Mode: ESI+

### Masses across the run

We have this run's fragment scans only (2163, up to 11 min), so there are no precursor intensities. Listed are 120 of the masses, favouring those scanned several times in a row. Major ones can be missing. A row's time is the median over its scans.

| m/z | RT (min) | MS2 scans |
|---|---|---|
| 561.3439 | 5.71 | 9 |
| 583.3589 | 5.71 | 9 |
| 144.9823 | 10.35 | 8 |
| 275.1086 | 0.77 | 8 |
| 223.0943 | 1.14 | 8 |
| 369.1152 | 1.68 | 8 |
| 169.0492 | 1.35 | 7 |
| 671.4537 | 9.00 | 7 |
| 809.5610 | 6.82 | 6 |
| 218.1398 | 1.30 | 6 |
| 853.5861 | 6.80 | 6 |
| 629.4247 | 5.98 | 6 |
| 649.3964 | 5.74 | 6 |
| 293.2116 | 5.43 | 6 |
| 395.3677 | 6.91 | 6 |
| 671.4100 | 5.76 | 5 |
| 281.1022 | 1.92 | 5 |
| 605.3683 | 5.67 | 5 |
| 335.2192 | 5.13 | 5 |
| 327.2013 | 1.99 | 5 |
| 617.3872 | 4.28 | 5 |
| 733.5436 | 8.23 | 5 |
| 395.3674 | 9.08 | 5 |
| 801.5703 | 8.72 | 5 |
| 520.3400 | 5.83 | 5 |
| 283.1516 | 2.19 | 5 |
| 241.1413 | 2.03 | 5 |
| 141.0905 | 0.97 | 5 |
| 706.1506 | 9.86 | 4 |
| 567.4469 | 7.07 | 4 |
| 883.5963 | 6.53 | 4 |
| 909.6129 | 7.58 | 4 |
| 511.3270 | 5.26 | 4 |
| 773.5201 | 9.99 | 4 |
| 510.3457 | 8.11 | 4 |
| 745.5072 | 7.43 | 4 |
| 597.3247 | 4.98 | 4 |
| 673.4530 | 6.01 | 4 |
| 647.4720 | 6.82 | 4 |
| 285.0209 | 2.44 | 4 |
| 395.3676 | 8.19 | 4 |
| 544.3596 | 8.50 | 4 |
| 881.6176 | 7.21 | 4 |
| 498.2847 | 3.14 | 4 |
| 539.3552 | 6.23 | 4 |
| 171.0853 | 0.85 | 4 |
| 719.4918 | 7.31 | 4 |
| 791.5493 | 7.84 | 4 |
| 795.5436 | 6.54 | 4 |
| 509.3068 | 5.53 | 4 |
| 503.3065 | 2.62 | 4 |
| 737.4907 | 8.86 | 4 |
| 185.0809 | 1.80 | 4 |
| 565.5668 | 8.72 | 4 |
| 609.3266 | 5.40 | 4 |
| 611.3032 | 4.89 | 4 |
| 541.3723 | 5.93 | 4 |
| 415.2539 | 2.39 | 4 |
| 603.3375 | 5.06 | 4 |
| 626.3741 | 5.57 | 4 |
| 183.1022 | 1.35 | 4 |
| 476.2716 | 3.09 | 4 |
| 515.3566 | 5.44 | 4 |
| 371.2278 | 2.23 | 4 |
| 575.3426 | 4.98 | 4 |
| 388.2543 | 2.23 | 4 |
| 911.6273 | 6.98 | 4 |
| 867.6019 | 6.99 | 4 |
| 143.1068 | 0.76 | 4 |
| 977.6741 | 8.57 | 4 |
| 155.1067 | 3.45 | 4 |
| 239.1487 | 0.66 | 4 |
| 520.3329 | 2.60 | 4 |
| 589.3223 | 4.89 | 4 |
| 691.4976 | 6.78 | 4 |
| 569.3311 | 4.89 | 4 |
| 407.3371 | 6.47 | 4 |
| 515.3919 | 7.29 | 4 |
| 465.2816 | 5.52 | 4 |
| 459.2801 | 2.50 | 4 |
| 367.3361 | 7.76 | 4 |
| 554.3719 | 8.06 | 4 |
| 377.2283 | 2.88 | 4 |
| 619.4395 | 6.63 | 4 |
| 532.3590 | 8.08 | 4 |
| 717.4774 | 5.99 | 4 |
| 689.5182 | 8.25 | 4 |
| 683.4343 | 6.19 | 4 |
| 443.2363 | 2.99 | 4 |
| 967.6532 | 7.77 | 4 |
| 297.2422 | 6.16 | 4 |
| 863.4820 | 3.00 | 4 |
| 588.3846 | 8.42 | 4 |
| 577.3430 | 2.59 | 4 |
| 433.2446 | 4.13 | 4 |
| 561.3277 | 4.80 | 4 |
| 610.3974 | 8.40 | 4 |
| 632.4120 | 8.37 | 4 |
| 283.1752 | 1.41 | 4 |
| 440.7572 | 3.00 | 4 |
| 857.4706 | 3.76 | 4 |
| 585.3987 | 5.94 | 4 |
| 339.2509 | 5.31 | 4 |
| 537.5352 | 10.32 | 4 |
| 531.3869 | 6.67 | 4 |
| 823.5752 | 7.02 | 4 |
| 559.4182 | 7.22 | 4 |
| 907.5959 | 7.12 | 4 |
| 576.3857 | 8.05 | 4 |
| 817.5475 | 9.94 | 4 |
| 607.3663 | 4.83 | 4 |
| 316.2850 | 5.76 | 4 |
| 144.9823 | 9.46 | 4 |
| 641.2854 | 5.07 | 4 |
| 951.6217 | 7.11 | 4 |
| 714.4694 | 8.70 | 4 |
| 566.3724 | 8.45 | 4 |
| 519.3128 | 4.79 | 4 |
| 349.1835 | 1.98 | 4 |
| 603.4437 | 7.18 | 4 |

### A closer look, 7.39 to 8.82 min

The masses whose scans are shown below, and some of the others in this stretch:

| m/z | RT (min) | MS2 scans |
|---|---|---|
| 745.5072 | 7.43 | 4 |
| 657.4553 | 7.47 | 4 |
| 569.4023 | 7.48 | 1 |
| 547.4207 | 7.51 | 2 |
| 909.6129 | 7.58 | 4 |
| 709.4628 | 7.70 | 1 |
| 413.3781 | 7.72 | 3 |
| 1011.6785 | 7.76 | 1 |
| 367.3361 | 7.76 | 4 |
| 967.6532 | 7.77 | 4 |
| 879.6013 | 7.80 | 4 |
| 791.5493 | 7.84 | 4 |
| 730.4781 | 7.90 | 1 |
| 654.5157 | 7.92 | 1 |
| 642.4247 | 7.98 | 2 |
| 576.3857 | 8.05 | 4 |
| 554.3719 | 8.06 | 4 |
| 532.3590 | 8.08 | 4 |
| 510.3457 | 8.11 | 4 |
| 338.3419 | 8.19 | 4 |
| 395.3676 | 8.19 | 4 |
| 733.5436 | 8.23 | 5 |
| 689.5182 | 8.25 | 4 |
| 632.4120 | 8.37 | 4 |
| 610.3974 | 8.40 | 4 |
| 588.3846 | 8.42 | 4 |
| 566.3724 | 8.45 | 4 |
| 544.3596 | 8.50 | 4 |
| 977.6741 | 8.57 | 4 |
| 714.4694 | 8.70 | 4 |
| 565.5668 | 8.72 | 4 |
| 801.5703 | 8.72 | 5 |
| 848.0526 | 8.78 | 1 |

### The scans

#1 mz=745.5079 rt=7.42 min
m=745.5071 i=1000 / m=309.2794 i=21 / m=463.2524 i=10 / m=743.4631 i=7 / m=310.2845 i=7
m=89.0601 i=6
C38H74NaO12+; most likely C38H74O12 as [M+Na]+. No structure assigned. Estimated probability 0.96. Class: Fatty Acyls.
Candidates for C38H74O12 [M+Na]+, with the chance of each:
- CCCCCCCCC=CCCCCCCCC(=O)OCCOCCOCCOCCOCCOCCOCCOCCOCCOCCO (in silico): 21%
- something else: 79%
Peak formulas, by exact mass:
- 89.0601 C4H9O2+
- 309.2794 C20H37O2+
- 745.5071 C38H74NaO12+ precursor

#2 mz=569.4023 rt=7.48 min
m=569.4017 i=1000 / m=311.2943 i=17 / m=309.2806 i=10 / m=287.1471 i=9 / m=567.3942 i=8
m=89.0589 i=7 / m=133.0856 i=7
C30H58NaO8+; most likely C30H58O8 as [M+Na]+. No structure assigned. Estimated probability 0.92.
Candidates for C30H58O8 [M+Na]+, with the chance of each:
- CCCCCCCCC=CCCCCCCCC(=O)OCCOCCOCCOCCOCCOCCO: 42%
- something else: 58%
Peak formulas, by exact mass:
- 311.2943 C20H39O2+
- 569.4017 C30H58NaO8+ precursor

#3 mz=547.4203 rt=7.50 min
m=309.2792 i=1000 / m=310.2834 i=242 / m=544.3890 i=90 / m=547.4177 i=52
Elutes with scan 2, and the two masses fit one molecule, C30H58O8, as [M+Na]+ there and [M+H]+ here. Tentatively CCCCCCCCC=CCCCCCCCC(=O)OCCOCCOCCOCCOCCOCCO or a related isomer (C30H58O8, [M+H]+). Estimated probability 0.54. Class: Fatty Acyls.
Peak formulas, by exact mass:
- 309.2792 C20H37O2+
- 547.4177 C30H59O8+ precursor

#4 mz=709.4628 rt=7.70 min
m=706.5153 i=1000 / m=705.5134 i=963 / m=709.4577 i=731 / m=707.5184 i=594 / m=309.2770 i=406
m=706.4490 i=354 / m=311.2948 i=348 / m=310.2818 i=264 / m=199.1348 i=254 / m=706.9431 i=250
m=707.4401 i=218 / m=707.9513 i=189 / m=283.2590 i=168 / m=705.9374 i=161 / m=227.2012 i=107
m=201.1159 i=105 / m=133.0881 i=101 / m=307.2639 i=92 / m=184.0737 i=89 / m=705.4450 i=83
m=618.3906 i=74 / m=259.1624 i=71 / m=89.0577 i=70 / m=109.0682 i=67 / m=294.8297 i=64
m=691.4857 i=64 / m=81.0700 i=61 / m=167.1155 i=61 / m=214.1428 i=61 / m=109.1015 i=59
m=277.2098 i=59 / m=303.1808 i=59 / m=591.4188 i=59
Fragments with one fitting formula: 109.1015 C8H13+, 81.0700 C6H9+. Formula: undetermined. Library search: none.

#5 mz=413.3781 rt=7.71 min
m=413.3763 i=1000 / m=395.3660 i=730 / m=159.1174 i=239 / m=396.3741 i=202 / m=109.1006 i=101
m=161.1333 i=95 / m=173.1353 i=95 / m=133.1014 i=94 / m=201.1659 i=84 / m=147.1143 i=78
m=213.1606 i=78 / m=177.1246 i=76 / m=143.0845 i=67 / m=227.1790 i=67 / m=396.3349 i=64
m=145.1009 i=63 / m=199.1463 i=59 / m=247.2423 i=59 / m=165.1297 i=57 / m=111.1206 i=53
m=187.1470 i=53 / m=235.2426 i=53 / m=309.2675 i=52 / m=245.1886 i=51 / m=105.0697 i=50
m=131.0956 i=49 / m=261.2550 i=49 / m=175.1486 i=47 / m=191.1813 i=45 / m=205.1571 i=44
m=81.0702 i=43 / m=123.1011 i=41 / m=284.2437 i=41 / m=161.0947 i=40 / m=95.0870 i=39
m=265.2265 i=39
The ion is C29H49O+. Estimated probability 0.99.
Candidates, with the chance of each:
- CC(C)CCCC(C)C1CCC2C3=CC=C4CCC(O)CCC4(C)C(CCC21C)C3 as [M+H]+: 10%
- Ikshusterol, CCC(CCC(C)C1CCC2C3C(O)C=C4CC(O)CCC4(C)C3CCC12C)C(C)C as [M+H-H2O]+: 4%
- something else: 86%
Peak formulas, by exact mass:
- 81.0702 C6H9+
- 105.0697 C8H9+
- 109.1006 C8H13+
- 143.0845 C11H11+
- 145.1009 C11H13+
- 159.1174 C12H15+
- 175.1486 C13H19+
- 187.1470 C14H19+
- 227.1790 C17H23+ loss of C12H26O
- 235.2426 C17H31+ loss of C12H18O
- 245.1886 C17H25O+ loss of C12H24
- 247.2423 C18H31+ loss of C11H18O
- 395.3660 C29H47+ loss of H2O
- 396.3741 C29H48+•
- 413.3763 C29H49O+ precursor

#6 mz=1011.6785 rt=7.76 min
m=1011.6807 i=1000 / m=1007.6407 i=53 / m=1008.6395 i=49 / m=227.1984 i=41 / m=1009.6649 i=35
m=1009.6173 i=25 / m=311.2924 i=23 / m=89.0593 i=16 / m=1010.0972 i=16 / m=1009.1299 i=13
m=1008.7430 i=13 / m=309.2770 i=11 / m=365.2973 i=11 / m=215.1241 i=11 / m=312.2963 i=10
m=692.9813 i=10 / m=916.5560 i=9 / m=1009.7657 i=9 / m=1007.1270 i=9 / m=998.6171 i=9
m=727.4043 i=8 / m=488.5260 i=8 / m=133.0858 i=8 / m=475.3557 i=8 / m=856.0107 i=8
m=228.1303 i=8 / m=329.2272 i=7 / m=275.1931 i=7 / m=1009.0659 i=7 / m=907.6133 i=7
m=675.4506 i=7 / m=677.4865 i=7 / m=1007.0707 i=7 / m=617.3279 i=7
Fragments with one fitting formula: 89.0593 C4H9O2+. Possible markers: 89.0593 (polyethylene glycol unit). Formula: undetermined. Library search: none.

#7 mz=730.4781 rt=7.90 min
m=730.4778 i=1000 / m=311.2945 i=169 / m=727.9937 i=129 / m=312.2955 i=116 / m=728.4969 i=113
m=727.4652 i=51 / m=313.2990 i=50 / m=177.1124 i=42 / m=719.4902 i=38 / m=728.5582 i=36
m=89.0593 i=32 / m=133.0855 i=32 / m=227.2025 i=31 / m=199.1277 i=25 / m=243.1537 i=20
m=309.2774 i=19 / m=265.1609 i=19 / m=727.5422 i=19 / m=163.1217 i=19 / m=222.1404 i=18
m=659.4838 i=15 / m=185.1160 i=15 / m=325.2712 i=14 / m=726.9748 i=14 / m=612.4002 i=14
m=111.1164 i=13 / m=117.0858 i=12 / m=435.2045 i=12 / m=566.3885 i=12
Fragments with one fitting formula: 111.1164 C8H15+, 89.0593 C4H9O2+. Possible markers: 89.0593 (polyethylene glycol unit). Formula: undetermined. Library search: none.

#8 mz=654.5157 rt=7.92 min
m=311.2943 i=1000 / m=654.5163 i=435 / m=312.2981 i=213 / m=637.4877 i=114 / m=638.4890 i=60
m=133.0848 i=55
Likely CCCCCCCCCCCCCCCCCC(=O)OCCOCCOCCOCCOCCOCCOCCOCCO or a close isomer (C34H68O10, [M+NH4]+). Estimated probability 0.72. Class: Fatty Acyls.
Peak formulas, by exact mass:
- 311.2943 C20H39O2+
- 637.4877 C34H69O10+ loss of NH3
- 654.5163 C34H72NO10+ precursor

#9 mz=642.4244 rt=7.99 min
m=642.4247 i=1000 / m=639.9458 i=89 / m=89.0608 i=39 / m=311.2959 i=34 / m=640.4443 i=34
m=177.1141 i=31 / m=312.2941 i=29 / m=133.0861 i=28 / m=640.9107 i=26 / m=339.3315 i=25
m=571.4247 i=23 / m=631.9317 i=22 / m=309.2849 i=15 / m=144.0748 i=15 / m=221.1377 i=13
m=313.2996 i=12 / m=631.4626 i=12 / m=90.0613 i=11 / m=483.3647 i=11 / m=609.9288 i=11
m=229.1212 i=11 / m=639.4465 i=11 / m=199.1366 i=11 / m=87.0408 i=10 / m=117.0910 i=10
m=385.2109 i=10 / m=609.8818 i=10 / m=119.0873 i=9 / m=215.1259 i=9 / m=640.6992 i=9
Fragments with one fitting formula: 117.0910 C6H13O2+. Formula: undetermined. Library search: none.

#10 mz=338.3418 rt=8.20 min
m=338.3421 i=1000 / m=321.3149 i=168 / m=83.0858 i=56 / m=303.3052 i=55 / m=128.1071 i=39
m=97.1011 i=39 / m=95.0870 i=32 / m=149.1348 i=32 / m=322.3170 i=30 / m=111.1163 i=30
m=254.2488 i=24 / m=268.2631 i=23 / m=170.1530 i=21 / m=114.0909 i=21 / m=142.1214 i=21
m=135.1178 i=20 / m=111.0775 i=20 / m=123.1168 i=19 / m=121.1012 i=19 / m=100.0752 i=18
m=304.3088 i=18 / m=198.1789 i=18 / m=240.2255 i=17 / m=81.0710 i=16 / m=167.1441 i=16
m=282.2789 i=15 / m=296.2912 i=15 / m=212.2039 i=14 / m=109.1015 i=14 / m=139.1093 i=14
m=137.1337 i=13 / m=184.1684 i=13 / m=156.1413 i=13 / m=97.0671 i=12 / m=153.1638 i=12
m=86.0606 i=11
C22H44NO+; most likely C22H43NO as [M+H]+. No structure assigned. Estimated probability 0.97. Class: Fatty Acyls.
Peak formulas, by exact mass:
- 83.0858 C6H11+
- 86.0606 C4H8NO+
- 97.1011 C7H13+
- 100.0752 C5H10NO+
- 109.1015 C8H13+
- 111.1163 C8H15+
- 114.0909 C6H12NO+
- 121.1012 C9H13+
- 123.1168 C9H15+
- 128.1071 C7H14NO+
- 142.1214 C8H16NO+ loss of C14H28
- 153.1638 C11H21+ loss of C11H23NO
- 170.1530 C10H20NO+ loss of C12H24
- 184.1684 C11H22NO+ loss of C11H22
- 268.2631 C17H34NO+ loss of C5H10
- 282.2789 C18H36NO+ loss of C4H8
- 303.3052 C22H39+ loss of H2O + NH3
- 321.3149 C22H41O+ loss of NH3
- 338.3421 C22H44NO+ precursor

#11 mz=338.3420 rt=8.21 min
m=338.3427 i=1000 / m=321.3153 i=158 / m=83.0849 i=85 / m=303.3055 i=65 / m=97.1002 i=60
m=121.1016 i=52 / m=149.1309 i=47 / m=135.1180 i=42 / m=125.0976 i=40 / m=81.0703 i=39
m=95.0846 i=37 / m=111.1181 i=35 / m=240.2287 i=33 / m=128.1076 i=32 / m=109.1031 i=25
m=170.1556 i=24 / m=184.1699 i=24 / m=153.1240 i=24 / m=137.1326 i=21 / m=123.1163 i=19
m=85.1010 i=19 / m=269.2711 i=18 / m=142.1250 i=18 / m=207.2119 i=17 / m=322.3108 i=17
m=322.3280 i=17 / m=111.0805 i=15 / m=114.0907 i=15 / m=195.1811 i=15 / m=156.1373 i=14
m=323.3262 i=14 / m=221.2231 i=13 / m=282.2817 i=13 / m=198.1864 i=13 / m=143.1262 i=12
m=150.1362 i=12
C22H44NO+; most likely C22H43NO as [M+H]+. No structure assigned. Estimated probability 0.96. Class: Fatty Acyls.
Peak formulas, by exact mass:
- 81.0703 C6H9+
- 83.0849 C6H11+
- 85.1010 C6H13+
- 95.0846 C7H11+
- 97.1002 C7H13+
- 111.0805 C7H11O+
- 114.0907 C6H12NO+
- 121.1016 C9H13+
- 123.1163 C9H15+
- 128.1076 C7H14NO+
- 137.1326 C10H17+
- 156.1373 C9H18NO+ loss of C13H26
- 184.1699 C11H22NO+ loss of C11H22
- 303.3055 C22H39+ loss of H2O + NH3
- 321.3153 C22H41O+ loss of NH3
- 322.3108 C21H40NO+ loss of CH4
- 338.3427 C22H44NO+ precursor

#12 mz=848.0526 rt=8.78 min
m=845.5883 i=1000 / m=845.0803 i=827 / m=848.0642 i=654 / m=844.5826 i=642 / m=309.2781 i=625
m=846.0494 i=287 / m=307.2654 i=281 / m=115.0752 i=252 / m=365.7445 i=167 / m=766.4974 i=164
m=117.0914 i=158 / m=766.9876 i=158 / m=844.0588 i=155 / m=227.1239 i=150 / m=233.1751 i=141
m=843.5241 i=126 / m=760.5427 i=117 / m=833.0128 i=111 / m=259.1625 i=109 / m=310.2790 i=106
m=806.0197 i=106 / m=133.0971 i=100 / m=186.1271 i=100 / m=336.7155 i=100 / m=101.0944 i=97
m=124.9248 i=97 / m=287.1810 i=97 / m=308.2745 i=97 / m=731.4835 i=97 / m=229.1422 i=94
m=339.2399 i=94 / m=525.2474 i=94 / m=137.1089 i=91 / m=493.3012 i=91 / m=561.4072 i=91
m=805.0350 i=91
Fragments with one fitting formula: 117.0914 C6H13O2+, 115.0752 C6H11O2+. Formula: undetermined. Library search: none.

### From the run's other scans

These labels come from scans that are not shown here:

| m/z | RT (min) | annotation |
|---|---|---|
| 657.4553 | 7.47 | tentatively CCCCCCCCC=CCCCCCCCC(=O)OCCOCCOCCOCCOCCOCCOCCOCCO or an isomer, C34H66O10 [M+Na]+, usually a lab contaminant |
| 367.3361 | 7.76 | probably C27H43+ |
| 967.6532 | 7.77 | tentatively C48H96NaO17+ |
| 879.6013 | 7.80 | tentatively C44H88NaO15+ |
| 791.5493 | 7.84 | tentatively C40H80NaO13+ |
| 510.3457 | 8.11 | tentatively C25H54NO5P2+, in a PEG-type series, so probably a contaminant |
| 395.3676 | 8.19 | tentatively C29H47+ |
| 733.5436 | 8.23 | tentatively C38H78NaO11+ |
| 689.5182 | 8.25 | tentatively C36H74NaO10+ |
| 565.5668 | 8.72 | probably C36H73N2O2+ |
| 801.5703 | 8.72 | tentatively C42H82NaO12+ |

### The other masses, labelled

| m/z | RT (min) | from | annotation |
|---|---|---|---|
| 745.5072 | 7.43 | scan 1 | probably C38H74O12 [M+Na]+, in a PEG-type series, so probably a contaminant |
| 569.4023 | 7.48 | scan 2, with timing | probably [M+Na]+ of the molecule that gives 547.4207 (tentatively CCCCCCCCC=CCCCCCCCC(=O)OCCOCCOCCOCCOCCOCCO or an isomer), usually a lab contaminant |
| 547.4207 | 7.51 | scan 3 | tentatively CCCCCCCCC=CCCCCCCCC(=O)OCCOCCOCCOCCOCCOCCO or an isomer, C30H58O8 [M+H]+, usually a lab contaminant |
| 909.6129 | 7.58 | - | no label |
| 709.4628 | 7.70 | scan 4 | no label |
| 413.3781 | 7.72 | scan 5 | C29H49O+ |
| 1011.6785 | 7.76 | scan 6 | no label |
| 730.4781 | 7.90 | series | probably an ethoxylated polymer, one of a series 44.026 Da apart in neutral mass |
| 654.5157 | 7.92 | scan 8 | likely CCCCCCCCCCCCCCCCCC(=O)OCCOCCOCCOCCOCCOCCOCCOCCO or an isomer, C34H68O10 [M+NH4]+, usually a lab contaminant |
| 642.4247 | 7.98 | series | probably an ethoxylated polymer, one of a series 44.026 Da apart in neutral mass |
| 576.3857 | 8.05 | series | probably an ethoxylated polymer, one of a series 44.026 Da apart in neutral mass |
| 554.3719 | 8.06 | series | probably an ethoxylated polymer, one of a series 44.026 Da apart in neutral mass |
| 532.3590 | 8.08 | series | probably an ethoxylated polymer, one of a series 44.026 Da apart in neutral mass |
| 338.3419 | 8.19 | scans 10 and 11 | probably C22H43NO [M+H]+ |
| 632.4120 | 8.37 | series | probably an ethoxylated polymer, one of a series 44.026 Da apart in neutral mass |
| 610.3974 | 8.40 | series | probably an ethoxylated polymer, one of a series 44.026 Da apart in neutral mass |
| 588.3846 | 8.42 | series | probably an ethoxylated polymer, one of a series 44.026 Da apart in neutral mass |
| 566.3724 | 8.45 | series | probably an ethoxylated polymer, one of a series 44.026 Da apart in neutral mass |
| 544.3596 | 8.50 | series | probably an ethoxylated polymer, one of a series 44.026 Da apart in neutral mass |
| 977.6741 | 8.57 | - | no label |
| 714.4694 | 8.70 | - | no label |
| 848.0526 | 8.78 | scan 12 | no label |

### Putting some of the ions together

- At 7.51 min, 2 masses probably come from one molecule, tentatively CCCCCCCCC=CCCCCCCCC(=O)OCCOCCOCCOCCOCCOCCO or an isomer (C30H58O8), usually a lab contaminant: 547.4207 [M+H]+ and 569.4023 [M+Na]+.